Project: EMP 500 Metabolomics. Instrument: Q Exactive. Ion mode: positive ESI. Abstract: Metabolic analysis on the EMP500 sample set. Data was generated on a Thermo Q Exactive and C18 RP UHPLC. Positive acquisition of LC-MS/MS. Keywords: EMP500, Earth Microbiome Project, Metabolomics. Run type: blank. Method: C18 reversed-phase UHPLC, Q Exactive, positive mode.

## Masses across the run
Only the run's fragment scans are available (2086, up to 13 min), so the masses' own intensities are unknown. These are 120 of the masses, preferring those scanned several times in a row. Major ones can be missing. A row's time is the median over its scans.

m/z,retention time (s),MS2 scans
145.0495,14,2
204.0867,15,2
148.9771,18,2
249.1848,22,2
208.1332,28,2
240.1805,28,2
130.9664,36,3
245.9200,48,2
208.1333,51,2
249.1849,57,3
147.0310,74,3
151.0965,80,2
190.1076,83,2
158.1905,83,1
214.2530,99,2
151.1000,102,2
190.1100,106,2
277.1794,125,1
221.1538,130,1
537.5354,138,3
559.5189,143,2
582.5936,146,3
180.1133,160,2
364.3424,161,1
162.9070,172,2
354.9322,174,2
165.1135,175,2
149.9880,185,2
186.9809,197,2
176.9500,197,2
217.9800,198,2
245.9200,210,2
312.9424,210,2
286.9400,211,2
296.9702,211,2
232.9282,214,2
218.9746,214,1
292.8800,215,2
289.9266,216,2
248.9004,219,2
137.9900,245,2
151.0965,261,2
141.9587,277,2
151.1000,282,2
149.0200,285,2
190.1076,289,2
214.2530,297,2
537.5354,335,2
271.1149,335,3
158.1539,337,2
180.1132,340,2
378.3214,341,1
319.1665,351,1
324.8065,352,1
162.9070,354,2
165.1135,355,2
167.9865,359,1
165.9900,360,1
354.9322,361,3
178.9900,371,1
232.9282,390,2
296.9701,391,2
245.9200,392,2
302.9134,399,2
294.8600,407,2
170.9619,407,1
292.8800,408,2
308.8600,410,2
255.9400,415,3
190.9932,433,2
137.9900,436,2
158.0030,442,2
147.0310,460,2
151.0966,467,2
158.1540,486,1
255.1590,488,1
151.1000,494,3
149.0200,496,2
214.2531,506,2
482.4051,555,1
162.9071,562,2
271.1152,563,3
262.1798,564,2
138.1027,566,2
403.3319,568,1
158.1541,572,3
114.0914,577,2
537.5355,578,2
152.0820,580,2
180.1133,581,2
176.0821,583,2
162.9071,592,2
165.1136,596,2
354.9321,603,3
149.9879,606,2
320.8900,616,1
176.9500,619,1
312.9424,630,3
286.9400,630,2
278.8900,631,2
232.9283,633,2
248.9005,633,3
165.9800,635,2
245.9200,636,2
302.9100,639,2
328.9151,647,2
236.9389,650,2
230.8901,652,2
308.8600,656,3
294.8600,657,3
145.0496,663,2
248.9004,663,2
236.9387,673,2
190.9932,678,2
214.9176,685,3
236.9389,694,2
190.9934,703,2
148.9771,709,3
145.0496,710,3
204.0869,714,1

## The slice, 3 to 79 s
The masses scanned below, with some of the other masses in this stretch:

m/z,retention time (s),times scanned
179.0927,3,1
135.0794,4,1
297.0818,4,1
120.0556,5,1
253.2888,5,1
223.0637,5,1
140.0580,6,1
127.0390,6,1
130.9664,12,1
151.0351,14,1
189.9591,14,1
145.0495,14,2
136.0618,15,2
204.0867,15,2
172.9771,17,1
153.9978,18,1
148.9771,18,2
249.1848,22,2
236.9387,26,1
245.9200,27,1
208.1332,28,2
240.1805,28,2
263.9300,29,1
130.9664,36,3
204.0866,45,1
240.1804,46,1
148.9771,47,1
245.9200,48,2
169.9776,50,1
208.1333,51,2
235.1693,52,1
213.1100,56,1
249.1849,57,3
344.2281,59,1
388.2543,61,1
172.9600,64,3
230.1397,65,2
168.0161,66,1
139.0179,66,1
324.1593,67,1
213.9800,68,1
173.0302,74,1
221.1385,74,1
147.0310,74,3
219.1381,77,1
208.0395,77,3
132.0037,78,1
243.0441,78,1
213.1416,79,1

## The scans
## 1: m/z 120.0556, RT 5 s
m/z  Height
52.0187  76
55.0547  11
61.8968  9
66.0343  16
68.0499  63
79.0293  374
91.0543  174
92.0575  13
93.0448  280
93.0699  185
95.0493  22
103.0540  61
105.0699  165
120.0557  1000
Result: Ion formula C6H6N3+; adduct and structure open. This scan alone may not settle the call. Estimated probability 0.98.
Peak formulas, by exact mass:
- m/z 52.0187 C3H2N+ (loss of C3H4N2)
- m/z 66.0343 C4H4N+ (loss of C2H2N2)
- m/z 79.0293 C4H3N2+ (loss of C2H3N)
- m/z 93.0448 C5H5N2+ (loss of HCN)
- m/z 120.0557 C6H6N3+ precursor

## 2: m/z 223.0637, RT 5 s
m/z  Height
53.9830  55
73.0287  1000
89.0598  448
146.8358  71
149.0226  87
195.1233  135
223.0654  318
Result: No confident match or formula.

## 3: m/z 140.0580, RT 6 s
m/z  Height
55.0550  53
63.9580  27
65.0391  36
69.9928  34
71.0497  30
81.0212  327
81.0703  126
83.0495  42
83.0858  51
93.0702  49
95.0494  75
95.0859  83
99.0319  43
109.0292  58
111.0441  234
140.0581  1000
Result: No confident match or formula.

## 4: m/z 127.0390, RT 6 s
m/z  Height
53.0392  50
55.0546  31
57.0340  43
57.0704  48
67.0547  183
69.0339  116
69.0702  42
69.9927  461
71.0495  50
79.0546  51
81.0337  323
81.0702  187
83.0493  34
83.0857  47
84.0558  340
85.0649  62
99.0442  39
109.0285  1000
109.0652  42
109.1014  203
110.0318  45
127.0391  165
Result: Best ion formula, uncertain: C6H7O3+. Estimated probability 0.90.
Peak formulas, by exact mass:
- m/z 53.0392 C4H5+ (loss of C2H2O3)
- m/z 57.0340 C3H5O+ (loss of C3H2O2)
- m/z 69.0339 C4H5O+ (loss of C2H2O2)
- m/z 71.0495 C4H7O+ (loss of C2O2)
- m/z 81.0337 C5H5O+ (loss of CH2O2)
- m/z 109.0285 C6H5O2+ (loss of H2O)
- m/z 127.0391 C6H7O3+ precursor

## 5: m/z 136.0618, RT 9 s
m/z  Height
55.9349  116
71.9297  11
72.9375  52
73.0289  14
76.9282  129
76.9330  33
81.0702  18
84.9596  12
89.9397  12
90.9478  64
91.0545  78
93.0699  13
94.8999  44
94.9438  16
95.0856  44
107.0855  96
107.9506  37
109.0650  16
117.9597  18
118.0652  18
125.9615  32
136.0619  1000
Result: Best ion formula, uncertain: C5H6N5+. This spectrum alone may not be enough to confirm it.

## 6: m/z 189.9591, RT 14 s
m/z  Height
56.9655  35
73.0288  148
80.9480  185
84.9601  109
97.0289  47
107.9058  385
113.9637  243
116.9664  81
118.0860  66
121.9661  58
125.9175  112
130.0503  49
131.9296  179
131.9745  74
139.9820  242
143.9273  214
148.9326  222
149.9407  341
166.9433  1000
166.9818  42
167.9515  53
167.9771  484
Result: Reads as inorganic or metal-containing ion. Estimated probability 0.80.

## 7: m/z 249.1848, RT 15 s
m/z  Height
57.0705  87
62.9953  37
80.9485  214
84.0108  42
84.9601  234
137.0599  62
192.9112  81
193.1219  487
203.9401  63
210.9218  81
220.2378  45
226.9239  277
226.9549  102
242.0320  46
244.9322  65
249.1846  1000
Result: Tentatively 3',5'-Bis(tert-butyl)-4'-hydroxyacetophenone, CC(=O)c1cc(C(C)(C)C)c(O)c(C(C)(C)C)c1 (C16H24O2, [M+H]+).

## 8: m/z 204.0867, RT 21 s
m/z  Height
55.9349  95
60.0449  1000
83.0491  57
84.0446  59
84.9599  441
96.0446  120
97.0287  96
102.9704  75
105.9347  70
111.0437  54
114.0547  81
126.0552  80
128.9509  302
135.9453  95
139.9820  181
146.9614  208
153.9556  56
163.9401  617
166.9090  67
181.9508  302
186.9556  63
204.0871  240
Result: Ion formula C8H14NO5+; adduct and structure open. This scan alone may not settle the call. Some main peaks are unassigned, so the spectrum may be mixed.

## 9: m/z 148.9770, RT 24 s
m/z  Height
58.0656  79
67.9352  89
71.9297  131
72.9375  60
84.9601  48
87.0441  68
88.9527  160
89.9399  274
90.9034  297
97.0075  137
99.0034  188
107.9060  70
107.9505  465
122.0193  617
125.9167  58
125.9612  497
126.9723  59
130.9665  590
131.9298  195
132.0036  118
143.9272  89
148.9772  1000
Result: Reads as inorganic or metal-containing ion. Estimated probability 0.80.

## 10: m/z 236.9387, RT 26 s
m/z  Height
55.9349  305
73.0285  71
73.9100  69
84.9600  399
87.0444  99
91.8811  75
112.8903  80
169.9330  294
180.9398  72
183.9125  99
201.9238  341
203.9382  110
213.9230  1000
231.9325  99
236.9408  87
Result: Reads as inorganic or metal-containing ion. Estimated probability 0.80.

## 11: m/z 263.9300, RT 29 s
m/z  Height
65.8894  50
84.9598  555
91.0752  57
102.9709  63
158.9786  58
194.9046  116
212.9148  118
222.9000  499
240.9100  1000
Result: Reads as inorganic or metal-containing ion. Estimated probability 0.80.

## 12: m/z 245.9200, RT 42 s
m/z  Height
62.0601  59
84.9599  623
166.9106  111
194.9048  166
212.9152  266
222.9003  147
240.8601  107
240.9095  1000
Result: Reads as inorganic or metal-containing ion. Estimated probability 0.80.

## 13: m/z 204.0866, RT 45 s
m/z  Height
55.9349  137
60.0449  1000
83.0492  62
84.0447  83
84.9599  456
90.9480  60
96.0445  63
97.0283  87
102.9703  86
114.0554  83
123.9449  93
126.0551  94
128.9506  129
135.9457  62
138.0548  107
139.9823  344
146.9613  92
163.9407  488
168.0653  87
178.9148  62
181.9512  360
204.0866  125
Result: Ion formula C8H14NO5+; adduct and structure open. This scan alone may not settle the call. Some main peaks are unassigned, so the spectrum may be mixed.

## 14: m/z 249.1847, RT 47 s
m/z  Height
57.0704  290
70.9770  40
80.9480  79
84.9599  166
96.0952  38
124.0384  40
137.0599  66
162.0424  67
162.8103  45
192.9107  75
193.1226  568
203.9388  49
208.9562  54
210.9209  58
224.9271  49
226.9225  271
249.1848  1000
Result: Tentatively 3',5'-Bis(tert-butyl)-4'-hydroxyacetophenone, CC(=O)c1cc(C(C)(C)C)c(O)c(C(C)(C)C)c1 (C16H24O2, [M+H]+). Estimated probability 0.54.
Chance of each structure for C16H24O2 [M+H]+:
- 3',5'-Bis(tert-butyl)-4'-hydroxyacetophenone, CC(=O)c1cc(C(C)(C)C)c(O)c(C(C)(C)C)c1: 0.54
- 2,2,4,5-tetramethyl-8-propyl-3,4-dihydrochromen-7-ol, CCCc1c(O)cc(C)c2c1OC(C)(C)CC2C: 0.07
- something else: 0.39
Peak formulas, by exact mass:
- m/z 57.0704 C4H9+
- m/z 137.0599 C8H9O2+
- m/z 193.1226 C12H17O2+ (loss of C4H8)
- m/z 249.1848 C16H25O2+ precursor

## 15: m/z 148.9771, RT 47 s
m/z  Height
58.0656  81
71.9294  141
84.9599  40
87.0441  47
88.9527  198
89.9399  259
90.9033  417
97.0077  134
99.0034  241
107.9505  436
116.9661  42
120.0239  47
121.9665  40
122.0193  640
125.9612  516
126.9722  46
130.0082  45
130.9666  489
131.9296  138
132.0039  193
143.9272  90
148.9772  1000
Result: Reads as inorganic or metal-containing ion. Estimated probability 0.80.

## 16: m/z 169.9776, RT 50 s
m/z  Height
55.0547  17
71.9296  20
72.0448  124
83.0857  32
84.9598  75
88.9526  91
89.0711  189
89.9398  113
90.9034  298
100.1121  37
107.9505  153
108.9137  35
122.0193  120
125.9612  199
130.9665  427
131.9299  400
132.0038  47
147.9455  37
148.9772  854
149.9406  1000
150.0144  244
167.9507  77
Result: Reads as inorganic or metal-containing ion. Estimated probability 0.80.

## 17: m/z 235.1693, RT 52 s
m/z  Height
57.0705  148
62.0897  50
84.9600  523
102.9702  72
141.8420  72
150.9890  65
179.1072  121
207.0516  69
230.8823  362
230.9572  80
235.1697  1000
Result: Best ion formula, uncertain: C15H23O2+.

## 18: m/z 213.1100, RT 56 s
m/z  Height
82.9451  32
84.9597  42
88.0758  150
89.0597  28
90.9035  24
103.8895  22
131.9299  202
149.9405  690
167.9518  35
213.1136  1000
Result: Reads as inorganic or metal-containing ion. Estimated probability 0.80.

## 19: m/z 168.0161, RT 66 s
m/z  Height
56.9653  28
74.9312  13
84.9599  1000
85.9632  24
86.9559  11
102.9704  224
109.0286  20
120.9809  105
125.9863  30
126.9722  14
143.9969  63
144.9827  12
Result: Reads as inorganic or metal-containing ion. Estimated probability 0.80.

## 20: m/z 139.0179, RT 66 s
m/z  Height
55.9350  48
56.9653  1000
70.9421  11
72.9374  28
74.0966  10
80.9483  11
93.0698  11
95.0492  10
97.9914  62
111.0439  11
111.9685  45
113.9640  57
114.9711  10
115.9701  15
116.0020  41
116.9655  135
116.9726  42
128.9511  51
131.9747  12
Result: Reads as inorganic or metal-containing ion. Estimated probability 0.80.

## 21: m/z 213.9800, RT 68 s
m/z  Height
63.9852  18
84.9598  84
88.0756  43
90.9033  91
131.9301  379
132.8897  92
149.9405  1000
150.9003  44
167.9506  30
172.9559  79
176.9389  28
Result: Reads as inorganic or metal-containing ion. Estimated probability 0.80.

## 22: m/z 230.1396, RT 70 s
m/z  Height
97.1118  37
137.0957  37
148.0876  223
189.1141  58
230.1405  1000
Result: Best ion formula, uncertain: C12H16N5+. Estimated probability 0.51.
Peak formulas, by exact mass:
- m/z 137.0957 C7H11N3+•
- m/z 148.0876 C8H10N3+ (loss of C4H6N2)
- m/z 189.1141 C10H13N4+ (loss of C2H3N)
- m/z 230.1405 C12H16N5+ precursor

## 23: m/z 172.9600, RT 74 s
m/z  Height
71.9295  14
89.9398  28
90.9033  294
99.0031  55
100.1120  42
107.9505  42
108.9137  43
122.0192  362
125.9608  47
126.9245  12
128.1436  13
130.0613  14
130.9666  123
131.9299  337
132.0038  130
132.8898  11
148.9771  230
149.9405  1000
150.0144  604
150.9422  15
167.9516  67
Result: Reads as inorganic or metal-containing ion. Estimated probability 0.80.

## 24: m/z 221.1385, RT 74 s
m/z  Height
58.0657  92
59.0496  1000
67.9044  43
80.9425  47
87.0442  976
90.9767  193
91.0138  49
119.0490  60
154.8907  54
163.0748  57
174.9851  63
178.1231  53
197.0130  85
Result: Best ion formula, uncertain: C10H21O5+. Another ion of the same compound would help confirm this. Estimated probability 0.74.
Peak formulas, by exact mass:
- m/z 59.0496 C3H7O+
- m/z 87.0442 C4H7O2+
- m/z 119.0490 C8H7O+

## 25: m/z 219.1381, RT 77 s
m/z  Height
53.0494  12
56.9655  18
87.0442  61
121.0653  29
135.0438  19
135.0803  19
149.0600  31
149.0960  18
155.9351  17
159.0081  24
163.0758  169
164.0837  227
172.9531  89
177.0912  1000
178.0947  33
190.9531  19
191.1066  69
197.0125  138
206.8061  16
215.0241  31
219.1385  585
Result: Best ion formula, uncertain: C14H19O2+. Estimated probability 0.68.
Chance of each structure for C14H18O2 [M+H]+:
- 2,2,7,7-tetramethyl-3,6-dihydrofuro[3,2-g][1]benzofuran, CC1(C)Cc2ccc3c(c2O1)OC(C)(C)C3: 0.22
- 2,2-dimethyl-7-(2-methylprop-2-enoxy)-3H-1-benzofuran, C=C(C)COc1cccc2c1OC(C)(C)C2: 0.07
- something else: 0.71
Peak formulas, by exact mass:
- m/z 87.0442 C4H7O2+
- m/z 163.0758 C10H11O2+ (loss of C4H8)
- m/z 164.0837 C10H12O2+•
- m/z 177.0912 C11H13O2+ (loss of C3H6)
- m/z 191.1066 C12H15O2+ (loss of C2H4)
- m/z 219.1385 C14H19O2+ precursor

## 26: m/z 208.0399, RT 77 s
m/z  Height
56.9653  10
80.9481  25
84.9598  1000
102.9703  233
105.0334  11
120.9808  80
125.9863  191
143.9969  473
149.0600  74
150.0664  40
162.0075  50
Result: Likely calcium adduct ion: CaC7H10N3O2+. Estimated probability 0.80.

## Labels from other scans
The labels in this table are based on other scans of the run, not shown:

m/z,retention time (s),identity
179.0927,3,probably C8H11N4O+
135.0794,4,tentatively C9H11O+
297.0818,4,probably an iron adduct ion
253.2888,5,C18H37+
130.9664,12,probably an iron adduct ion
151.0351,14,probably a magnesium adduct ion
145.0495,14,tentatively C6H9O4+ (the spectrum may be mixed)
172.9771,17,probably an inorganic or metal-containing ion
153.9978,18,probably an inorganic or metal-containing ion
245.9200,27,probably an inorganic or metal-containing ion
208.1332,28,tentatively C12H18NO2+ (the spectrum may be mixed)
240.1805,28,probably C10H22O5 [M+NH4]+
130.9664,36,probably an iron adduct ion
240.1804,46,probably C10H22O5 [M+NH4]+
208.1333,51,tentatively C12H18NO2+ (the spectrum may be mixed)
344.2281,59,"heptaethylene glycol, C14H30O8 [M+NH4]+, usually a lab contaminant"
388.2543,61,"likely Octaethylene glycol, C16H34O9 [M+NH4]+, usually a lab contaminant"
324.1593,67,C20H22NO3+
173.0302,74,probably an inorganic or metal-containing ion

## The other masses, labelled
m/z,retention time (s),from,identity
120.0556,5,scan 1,probably C6H6N3+
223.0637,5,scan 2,unassigned
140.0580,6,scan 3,unassigned
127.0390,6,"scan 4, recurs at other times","tentatively C6H7O3+ (perhaps background, or a peak's tail)"
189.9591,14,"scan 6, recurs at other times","probably an inorganic or metal-containing ion (perhaps background, or a peak's tail)"
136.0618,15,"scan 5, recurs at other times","tentatively C5H6N5+ (perhaps background, or a peak's tail)"
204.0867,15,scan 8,probably C8H14NO5+ (the spectrum may be mixed)
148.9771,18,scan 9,probably an inorganic or metal-containing ion
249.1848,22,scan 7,"tentatively 3',5'-Bis(tert-butyl)-4'-hydroxyacetophenone, C16H24O2 [M+H]+, usually a lab contaminant"
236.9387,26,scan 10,probably an inorganic or metal-containing ion
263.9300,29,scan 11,probably an inorganic or metal-containing ion
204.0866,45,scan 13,probably C8H14NO5+ (the spectrum may be mixed)
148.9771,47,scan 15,probably an inorganic or metal-containing ion
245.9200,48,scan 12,probably an inorganic or metal-containing ion
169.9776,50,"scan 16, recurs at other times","probably an inorganic or metal-containing ion (perhaps background, or a peak's tail)"
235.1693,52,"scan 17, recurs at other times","tentatively C15H23O2+ (perhaps background, or a peak's tail)"
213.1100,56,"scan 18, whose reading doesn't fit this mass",unassigned
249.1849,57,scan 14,"tentatively 3',5'-Bis(tert-butyl)-4'-hydroxyacetophenone, C16H24O2 [M+H]+, usually a lab contaminant"
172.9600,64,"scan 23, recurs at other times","probably an inorganic or metal-containing ion (perhaps background, or a peak's tail)"
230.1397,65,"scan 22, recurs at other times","tentatively C12H16N5+ (perhaps background, or a peak's tail)"
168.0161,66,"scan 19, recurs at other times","probably an inorganic or metal-containing ion (perhaps background, or a peak's tail)"
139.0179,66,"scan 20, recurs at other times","probably an inorganic or metal-containing ion (perhaps background, or a peak's tail)"
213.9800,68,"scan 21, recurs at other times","probably an inorganic or metal-containing ion (perhaps background, or a peak's tail)"
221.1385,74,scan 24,tentatively C10H21O5+
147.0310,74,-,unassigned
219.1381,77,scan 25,tentatively C14H19O2+
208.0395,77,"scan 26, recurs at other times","probably a calcium adduct ion (perhaps background, or a peak's tail)"
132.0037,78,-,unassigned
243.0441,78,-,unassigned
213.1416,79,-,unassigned